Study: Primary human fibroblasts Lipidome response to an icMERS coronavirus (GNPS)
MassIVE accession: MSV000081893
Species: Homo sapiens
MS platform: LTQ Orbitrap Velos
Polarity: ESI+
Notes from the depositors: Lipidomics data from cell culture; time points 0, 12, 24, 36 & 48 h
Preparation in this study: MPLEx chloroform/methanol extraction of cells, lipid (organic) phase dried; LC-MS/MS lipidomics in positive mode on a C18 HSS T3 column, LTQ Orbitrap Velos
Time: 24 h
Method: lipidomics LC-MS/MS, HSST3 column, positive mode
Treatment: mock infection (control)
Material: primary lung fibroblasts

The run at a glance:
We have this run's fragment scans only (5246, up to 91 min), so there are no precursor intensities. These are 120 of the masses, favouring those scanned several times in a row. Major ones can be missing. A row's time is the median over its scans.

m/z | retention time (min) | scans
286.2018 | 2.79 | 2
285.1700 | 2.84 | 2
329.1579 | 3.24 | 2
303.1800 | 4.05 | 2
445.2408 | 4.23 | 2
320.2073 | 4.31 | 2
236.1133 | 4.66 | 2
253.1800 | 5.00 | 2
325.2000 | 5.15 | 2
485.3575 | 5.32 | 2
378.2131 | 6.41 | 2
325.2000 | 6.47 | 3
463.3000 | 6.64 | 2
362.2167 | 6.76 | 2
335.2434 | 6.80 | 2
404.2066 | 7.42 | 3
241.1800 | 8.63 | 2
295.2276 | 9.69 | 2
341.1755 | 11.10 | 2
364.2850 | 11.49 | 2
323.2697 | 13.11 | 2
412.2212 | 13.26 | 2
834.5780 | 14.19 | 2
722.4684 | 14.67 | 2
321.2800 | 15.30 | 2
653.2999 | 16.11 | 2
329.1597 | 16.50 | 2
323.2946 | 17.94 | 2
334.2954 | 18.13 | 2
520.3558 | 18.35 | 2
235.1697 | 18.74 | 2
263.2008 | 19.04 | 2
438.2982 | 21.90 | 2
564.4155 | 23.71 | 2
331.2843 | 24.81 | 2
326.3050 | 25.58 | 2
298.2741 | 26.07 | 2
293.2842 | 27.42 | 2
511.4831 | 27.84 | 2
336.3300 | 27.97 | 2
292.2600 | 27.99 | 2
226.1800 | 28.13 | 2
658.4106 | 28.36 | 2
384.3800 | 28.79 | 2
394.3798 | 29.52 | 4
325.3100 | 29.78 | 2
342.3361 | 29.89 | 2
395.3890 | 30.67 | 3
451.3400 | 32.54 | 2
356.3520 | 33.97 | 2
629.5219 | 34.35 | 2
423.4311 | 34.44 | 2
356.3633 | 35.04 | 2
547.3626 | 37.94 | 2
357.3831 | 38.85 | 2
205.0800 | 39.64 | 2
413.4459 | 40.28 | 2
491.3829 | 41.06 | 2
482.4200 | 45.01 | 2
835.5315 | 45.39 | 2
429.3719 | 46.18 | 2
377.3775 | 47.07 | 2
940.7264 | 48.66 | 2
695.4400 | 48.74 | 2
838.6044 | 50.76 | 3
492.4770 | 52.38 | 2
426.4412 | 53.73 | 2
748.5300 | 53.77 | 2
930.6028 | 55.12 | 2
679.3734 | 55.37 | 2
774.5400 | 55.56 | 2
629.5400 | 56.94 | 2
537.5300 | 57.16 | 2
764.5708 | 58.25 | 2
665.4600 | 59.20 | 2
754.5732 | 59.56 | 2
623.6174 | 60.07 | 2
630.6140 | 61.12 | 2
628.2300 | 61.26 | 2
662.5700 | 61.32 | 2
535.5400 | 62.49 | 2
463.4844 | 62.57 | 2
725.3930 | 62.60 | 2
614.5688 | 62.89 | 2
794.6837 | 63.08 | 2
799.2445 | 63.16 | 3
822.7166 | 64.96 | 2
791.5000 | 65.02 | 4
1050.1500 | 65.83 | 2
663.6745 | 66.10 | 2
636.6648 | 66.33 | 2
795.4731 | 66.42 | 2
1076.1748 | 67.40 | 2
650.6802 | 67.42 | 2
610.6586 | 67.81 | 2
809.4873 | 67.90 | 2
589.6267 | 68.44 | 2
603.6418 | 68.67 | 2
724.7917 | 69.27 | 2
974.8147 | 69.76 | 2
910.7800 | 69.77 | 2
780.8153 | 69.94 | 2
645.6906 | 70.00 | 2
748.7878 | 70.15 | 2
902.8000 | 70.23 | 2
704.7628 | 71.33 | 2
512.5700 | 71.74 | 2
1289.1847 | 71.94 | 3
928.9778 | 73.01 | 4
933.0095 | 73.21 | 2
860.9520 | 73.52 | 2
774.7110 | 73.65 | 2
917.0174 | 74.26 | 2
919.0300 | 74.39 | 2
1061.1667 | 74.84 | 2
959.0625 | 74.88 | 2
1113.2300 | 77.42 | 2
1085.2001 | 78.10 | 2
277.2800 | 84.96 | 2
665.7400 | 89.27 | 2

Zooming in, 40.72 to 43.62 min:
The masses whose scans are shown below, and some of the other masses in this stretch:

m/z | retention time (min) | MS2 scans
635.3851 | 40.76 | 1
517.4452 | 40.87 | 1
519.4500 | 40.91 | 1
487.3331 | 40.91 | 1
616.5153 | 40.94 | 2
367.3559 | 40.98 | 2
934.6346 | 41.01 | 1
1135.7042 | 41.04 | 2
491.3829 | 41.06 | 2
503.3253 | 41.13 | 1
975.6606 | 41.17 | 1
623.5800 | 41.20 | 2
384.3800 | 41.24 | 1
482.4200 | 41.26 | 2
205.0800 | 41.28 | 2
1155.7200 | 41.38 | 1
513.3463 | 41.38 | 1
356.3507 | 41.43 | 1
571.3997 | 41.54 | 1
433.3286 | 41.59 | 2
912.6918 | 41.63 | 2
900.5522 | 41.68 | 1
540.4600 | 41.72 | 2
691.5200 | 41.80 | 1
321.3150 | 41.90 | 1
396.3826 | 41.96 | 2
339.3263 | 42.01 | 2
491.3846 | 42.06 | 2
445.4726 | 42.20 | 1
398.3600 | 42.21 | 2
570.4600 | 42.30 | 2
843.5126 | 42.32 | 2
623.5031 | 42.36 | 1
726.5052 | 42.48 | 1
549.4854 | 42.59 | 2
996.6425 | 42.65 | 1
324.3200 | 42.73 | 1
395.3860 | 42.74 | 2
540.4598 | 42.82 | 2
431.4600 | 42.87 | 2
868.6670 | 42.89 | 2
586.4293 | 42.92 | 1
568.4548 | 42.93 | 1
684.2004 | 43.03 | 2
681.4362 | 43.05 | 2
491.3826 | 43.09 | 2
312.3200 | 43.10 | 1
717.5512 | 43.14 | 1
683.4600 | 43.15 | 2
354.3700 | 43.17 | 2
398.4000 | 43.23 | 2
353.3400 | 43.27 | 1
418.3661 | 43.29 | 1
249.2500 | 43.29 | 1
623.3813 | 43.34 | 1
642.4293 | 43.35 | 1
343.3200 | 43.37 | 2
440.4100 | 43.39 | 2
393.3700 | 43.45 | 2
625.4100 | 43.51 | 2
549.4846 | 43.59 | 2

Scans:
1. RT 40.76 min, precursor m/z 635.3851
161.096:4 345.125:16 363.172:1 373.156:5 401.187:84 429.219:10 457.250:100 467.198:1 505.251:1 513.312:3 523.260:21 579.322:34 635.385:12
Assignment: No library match. Ranked ion formulas (unconfirmed): C39H56O5P+ 0.10. Neutral losses: C4H8 to 579.322.

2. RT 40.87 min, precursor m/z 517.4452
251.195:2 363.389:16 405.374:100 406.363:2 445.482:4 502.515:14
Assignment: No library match. Ranked ion formulas (unconfirmed): C30H61O6+ 0.37.

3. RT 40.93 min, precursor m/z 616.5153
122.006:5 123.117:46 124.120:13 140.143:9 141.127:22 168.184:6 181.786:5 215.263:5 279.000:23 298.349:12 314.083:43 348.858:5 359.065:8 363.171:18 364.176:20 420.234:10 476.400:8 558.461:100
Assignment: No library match. No formula scored well. Small ions: 140.143 C9H18N+, 123.117 C9H15+.

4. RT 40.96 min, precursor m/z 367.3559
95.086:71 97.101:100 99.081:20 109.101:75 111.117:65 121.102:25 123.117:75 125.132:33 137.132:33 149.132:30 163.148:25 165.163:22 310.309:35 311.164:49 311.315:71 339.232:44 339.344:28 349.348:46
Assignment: Likely the lipid FA 24:1 (C24H46O2, [M+H]+).
Peaks: 349.348: C24H45O+ (loss of H2O); 165.163: C12H21+; 163.148: C12H19+; 149.132: C11H17+; 137.132: C10H17+; 125.132: C9H17+; 123.117: C9H15+; 121.102: C9H13+; 111.117: C8H15+; 109.101: C8H13+; 99.081: C6H11O+; 97.101: C7H13+; 95.086: C7H11+

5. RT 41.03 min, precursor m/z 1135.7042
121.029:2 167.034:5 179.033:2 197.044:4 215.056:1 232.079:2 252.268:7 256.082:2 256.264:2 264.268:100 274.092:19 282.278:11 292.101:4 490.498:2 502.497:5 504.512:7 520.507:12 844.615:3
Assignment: [M+H-H2O]+ of C57H104N2O21; a weak lead is GM3 d18:1/16:0, CCCCCCCCCCCCCC=CC(O)C(COC1OC(CO)C(OC2OC(CO)C(O)C(OC3(C(=O)O)CC(O)C(NC(C)=O)C(C(O)C(O)CO)O3)C2O)C(O)C1O)NC(=O)CCCCCCCCCCCCCCC or something close to it.
Peaks: 504.512: C34H66NO+; 502.497: C34H64NO+; 282.278: C18H36NO+; 274.092: C11H16NO7+; 264.268: C18H34N+; 252.268: C17H34N+; 167.034: C8H7O4+
Structure candidates for C57H104N2O21 [M+H-H2O]+, most likely first: GM3 d18:1/16:0, CCCCCCCCCCCCCC=CC(O)C(COC1OC(CO)C(OC2OC(CO)C(O)C(OC3(C(=O)O)CC(O)C(NC(C)=O)C(C(O)C(O)CO)O3)C2O)C(O)C1O)NC(=O)CCCCCCCCCCCCCCC (16%); none of these (84%)

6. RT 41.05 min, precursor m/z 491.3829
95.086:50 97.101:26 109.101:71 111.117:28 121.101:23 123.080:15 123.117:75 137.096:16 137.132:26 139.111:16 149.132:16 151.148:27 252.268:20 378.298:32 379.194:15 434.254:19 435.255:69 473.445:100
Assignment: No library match. No formula scored well. Small ions: 151.148 C11H19+, 149.132 C11H17+, 137.132 C10H17+, 123.117 C9H15+, 121.101 C9H13+, 111.117 C8H15+, 109.101 C8H13+, 97.101 C7H13+, 95.086 C7H11+.

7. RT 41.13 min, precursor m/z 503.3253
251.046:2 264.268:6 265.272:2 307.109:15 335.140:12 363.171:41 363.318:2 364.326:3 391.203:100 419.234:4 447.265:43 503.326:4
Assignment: Likely formula C30H47O4P ([M+H]+, ion C30H48O4P+).
Peaks: 503.326: C30H48O4P+ precursor; 447.265: C26H40O4P+ (loss of C4H8); 419.234: C24H36O4P+ (loss of C6H12); 391.203: C22H32O4P+; 363.171: C20H28O4P+; 335.140: C18H24O4P+; 307.109: C16H20O4P+

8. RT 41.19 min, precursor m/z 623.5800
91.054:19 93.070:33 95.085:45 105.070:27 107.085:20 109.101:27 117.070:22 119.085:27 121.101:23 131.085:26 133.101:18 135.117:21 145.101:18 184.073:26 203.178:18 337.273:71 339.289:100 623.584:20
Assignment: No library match. No formula scored well. Small ions: 145.101 C11H13+, 135.117 C10H15+, 131.085 C10H11+, 121.101 C9H13+, 119.085 C9H11+, 117.070 C9H9+, 109.101 C8H13+, 107.085 C8H11+, 105.070 C8H9+, 95.085 C7H11+, 93.070 C7H9+, 91.054 C7H7+.

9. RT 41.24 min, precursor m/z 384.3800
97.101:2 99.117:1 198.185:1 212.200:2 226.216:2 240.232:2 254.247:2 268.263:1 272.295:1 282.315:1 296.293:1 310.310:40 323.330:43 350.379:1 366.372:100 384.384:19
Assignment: A weak lead: NAE 22:0, C24H49NO2, [M+H]+.
Peaks: 384.384: C24H50NO2+ precursor; 366.372: C24H48NO+ (loss of H2O); 323.330: C22H43O+ (loss of C2H7NO); 310.310: C20H40NO+ (loss of C4H10O)

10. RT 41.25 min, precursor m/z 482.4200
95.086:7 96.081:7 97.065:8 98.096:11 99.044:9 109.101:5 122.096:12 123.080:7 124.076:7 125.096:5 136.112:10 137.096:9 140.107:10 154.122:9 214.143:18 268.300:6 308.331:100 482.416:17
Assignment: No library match. Ranked ion formulas (unconfirmed): C29H56NO4+ 0.67. Assuming C29H56NO4+: fragments: 308.331 C21H42N+, 268.300 C18H38N+, 214.143 C11H20NO3+, 154.122 C9H16NO+, 140.107 C8H14NO+, 137.096 C9H13O+, 136.112 C9H14N+, 125.096 C8H13O+, 124.076 C7H10NO+, 123.080 C8H11O+, 122.096 C8H12N+, 109.101 C8H13+, 99.044 C5H7O2+, 98.096 C6H12N+, 97.065 C6H9O+, 96.081 C6H10N+, 95.086 C7H11+.

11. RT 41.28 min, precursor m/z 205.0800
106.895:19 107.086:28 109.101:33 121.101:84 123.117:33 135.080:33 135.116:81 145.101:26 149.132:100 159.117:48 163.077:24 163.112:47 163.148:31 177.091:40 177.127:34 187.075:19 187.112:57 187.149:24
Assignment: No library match. No formula scored well. Small ions: 145.101 C11H13+.

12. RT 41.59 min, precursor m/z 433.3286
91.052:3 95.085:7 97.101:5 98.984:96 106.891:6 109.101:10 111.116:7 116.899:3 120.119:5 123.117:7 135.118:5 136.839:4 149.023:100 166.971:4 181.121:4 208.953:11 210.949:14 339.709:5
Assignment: Best ion formula, uncertain: C27H45O4+.

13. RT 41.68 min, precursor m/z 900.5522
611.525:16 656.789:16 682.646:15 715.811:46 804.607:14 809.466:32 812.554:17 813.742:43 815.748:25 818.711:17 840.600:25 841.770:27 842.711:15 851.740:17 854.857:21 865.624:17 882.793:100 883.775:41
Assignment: Best ion formula, uncertain: C47H83NO13P+. Another ion of the same compound would help confirm this.

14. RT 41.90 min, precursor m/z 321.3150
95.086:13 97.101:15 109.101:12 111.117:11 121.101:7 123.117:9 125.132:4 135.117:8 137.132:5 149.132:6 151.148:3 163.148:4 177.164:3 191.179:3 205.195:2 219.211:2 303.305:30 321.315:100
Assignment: Level 3: related to the [M+H-H2O]+ ion of Lactobacillic acid, CCCCCCC1CC1CCCCCCCCCC(=O)O, with +C3H6 (+42.0470 Da). Ion formula C22H41O+.
Peaks: 321.315: C22H41O+ precursor; 303.305: C22H39+ (loss of H2O); 219.211: C16H27+; 205.195: C15H25+; 191.179: C14H23+; 177.164: C13H21+; 163.148: C12H19+; 151.148: C11H19+; 149.132: C11H17+; 137.132: C10H17+; 135.117: C10H15+; 125.132: C9H17+; 123.117: C9H15+; 121.101: C9H13+; 111.117: C8H15+; 109.101: C8H13+; 97.101: C7H13+; 95.086: C7H11+

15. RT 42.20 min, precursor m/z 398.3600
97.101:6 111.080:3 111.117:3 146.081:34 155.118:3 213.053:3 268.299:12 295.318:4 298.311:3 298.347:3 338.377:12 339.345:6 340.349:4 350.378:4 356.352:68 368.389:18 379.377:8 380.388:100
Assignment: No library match. No formula scored well. Neutral losses: C2H2O to 356.352. Small ions: 146.081 C6H12NO3+, 97.101 C7H13+.

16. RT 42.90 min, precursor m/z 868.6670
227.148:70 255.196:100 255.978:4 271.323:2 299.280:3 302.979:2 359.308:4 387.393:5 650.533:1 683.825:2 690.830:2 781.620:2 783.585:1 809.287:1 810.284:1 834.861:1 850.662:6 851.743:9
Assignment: Likely formula C46H90O13 ([M+NH4]+, ion C46H94NO13+). A better scan would help confirm this.
Peaks: 850.662: C46H92NO12+ (loss of H2O); 255.196: C15H27O3+
Structure candidates for C46H90O13 [M+NH4]+, most likely first: CCCCCCCCCCCCCC(=O)OCCOCCOCCOCCOCCOCCOCCOCCOCCOCCOC(=O)CCCCCCCCCCC (in silico) (18%); none of these (82%)

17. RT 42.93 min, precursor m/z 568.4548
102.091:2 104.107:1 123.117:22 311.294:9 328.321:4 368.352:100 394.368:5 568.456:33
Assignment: Likely formula C33H61NO6 ([M+H]+, ion C33H62NO6+).
Peaks: 568.456: C33H62NO6+ precursor; 394.368: C25H48NO2+; 368.352: C23H46NO2+; 311.294: C20H39O2+; 123.117: C9H15+
Structure candidates for C33H61NO6 [M+H]+, most likely first: CCCCCCCCCCCCCCCCCC(=O)OCCN1C(C)(C)CC(OC(=O)CCC(=O)O)CC1(C)C (in silico) (21%); none of these (79%)

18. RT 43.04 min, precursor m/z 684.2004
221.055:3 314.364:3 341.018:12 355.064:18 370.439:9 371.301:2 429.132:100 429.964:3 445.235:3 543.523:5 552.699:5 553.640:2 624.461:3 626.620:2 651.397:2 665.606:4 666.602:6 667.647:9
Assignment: Reads as siloxane background ion. A better scan would help confirm this.

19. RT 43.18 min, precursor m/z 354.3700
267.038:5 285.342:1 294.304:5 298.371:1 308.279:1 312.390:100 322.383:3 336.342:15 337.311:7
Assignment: Composition C23H48NO+; not identified further. A better scan would help confirm this. Some main peaks are unassigned, so the spectrum may be mixed.

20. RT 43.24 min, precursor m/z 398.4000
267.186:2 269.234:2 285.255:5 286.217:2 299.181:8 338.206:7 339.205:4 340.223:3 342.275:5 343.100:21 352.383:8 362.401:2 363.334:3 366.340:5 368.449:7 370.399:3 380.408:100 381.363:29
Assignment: Composition C25H52NO2+; not identified further. A better scan would help confirm this. Some main peaks are unassigned, so the spectrum may be mixed.

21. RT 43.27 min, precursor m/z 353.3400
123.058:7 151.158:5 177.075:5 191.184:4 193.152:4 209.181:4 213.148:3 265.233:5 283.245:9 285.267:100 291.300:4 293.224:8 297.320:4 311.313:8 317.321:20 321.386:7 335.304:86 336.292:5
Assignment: Best ion formula, uncertain: C23H45O2+. A better scan would help confirm this.

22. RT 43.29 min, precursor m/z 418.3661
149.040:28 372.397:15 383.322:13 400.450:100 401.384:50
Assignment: Best ion formula, uncertain: C27H48NO2+. A better scan would help confirm this.

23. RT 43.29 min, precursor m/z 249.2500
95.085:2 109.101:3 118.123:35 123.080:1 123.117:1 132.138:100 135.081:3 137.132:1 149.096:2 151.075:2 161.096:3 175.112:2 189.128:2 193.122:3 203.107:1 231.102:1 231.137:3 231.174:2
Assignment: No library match. No formula scored well.

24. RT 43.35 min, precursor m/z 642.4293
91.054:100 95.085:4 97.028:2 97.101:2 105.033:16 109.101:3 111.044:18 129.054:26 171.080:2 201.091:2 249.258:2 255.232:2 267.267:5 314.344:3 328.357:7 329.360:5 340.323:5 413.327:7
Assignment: Likely formula C38H56O7 ([M+NH4]+, ion C38H60NO7+).
Peaks: 413.327: C24H45O5+; 340.323: C21H42NO2+; 328.357: C21H46NO+; 267.267: C18H35O+; 129.054: C6H9O3+; 111.044: C6H7O2+; 105.033: C7H5O+; 95.085: C7H11+; 91.054: C7H7+
Structure candidates for C38H56O7 [M+NH4]+, most likely first: CCCCCCCCCCCCCCCCCC(=O)OCC(O)C1OC(c2ccccc2)OC2COC(c3ccccc3)OC21 (7%); CC(C)CCCCCCCCCCCCCCC(=O)OCC(O)C1OC(c2ccccc2)OC2COC(c3ccccc3)OC21 (4%); none of these (89%)

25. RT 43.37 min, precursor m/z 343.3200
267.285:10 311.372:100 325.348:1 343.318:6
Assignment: Best ion formula, uncertain: C21H43O3+. Some main peaks are unassigned, so the spectrum may be mixed.

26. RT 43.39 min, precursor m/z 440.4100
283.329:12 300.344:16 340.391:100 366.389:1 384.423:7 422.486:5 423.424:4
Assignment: Best ion formula, uncertain: C27H54NO3+.
Peaks: 340.391: C23H50N+
Structure candidates for C27H53NO3 [M+H]+, most likely first: CCCCCCCCCCCCCCCCCCCCCCCNC(=O)CCC(=O)O (in silico) (15%); none of these (85%)

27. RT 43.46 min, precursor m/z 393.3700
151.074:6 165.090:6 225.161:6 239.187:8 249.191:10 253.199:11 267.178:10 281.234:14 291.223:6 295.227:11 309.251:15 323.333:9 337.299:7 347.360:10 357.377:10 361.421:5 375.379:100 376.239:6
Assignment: Best ion formula, uncertain: C26H49O2+. A better scan would help confirm this. Some main peaks are unassigned, so the spectrum may be mixed.

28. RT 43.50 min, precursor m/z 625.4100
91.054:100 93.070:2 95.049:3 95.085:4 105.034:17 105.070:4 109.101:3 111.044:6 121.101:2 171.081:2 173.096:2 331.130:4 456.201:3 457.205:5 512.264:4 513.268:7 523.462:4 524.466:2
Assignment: Best ion formula, uncertain: C38H57O7+. Another ion of the same compound would help confirm this.
Peaks: 111.044: C6H7O2+; 105.034: C7H5O+; 91.054: C7H7+

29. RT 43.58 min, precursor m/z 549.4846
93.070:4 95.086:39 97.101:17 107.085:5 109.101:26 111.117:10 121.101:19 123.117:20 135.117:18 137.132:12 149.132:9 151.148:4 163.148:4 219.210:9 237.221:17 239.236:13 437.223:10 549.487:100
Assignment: Likely formula C35H66O5 ([M+H-H2O]+, ion C35H65O4+). A better scan would help confirm this.
Peaks: 549.487: C35H65O4+ precursor; 239.236: C16H31O+; 237.221: C16H29O+; 219.210: C16H27+; 163.148: C12H19+; 151.148: C11H19+; 149.132: C11H17+; 137.132: C10H17+; 135.117: C10H15+; 123.117: C9H15+; 121.101: C9H13+; 111.117: C8H15+; 109.101: C8H13+; 107.085: C8H11+; 97.101: C7H13+; 95.086: C7H11+; 93.070: C7H9+

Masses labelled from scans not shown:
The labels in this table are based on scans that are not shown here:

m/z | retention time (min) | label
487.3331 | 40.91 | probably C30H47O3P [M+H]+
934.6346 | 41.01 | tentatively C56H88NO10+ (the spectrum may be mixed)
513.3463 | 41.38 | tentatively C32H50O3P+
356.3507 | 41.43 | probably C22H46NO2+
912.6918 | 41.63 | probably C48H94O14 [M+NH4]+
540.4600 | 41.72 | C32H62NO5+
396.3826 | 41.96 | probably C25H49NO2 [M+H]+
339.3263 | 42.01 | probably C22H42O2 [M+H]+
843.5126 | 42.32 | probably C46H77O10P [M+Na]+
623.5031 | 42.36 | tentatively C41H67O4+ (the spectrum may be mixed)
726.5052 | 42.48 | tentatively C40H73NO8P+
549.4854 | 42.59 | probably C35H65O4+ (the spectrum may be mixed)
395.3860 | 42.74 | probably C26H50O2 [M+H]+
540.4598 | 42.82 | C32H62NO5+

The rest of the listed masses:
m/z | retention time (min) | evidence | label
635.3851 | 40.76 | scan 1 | not assigned
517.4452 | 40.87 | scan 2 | not assigned
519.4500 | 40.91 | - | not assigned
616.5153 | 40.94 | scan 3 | not assigned
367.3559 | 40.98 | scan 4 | likely FA 24:1, C24H46O2 [M+H]+
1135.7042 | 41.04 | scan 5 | tentatively GM3 d18:1/16:0 or an isomer, C57H104N2O21 [M+H-H2O]+
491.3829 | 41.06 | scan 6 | not assigned
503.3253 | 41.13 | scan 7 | probably C30H47O4P [M+H]+
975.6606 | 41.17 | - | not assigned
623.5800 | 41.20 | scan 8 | not assigned
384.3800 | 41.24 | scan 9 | tentatively NAE 22:0, C24H49NO2 [M+H]+
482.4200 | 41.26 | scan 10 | not assigned
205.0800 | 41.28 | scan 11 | not assigned
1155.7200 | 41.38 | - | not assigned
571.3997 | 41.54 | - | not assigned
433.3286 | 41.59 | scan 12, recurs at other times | tentatively C27H45O4+ (perhaps background, or a peak's tail)
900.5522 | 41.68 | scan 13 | tentatively C47H83NO13P+
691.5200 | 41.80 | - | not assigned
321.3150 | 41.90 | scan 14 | C22H41O+
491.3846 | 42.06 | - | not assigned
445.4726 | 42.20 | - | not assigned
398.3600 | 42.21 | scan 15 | not assigned
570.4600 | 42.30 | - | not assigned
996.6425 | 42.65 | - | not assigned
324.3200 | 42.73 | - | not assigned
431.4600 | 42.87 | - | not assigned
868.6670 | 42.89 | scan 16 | probably C46H90O13 [M+NH4]+
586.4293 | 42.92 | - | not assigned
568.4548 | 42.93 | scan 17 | probably C33H61NO6 [M+H]+
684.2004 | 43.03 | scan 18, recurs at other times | probably a siloxane background ion (perhaps background, or a peak's tail)
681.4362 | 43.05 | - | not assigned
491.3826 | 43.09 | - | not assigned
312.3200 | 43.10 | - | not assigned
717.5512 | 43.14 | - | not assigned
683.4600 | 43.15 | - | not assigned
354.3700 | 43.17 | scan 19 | probably C23H48NO+ (the spectrum may be mixed)
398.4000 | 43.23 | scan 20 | probably C25H52NO2+ (the spectrum may be mixed)
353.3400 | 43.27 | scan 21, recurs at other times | tentatively C23H45O2+ (perhaps background, or a peak's tail)
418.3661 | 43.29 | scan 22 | tentatively C27H48NO2+
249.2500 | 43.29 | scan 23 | not assigned
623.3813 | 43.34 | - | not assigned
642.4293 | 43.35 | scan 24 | probably C38H56O7 [M+NH4]+
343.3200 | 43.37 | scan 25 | tentatively C21H43O3+ (the spectrum may be mixed)
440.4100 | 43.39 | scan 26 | tentatively C27H54NO3+
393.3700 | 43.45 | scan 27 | tentatively C26H49O2+ (the spectrum may be mixed)
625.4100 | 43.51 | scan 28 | tentatively C38H57O7+
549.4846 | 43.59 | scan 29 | probably C35H66O5 [M+H-H2O]+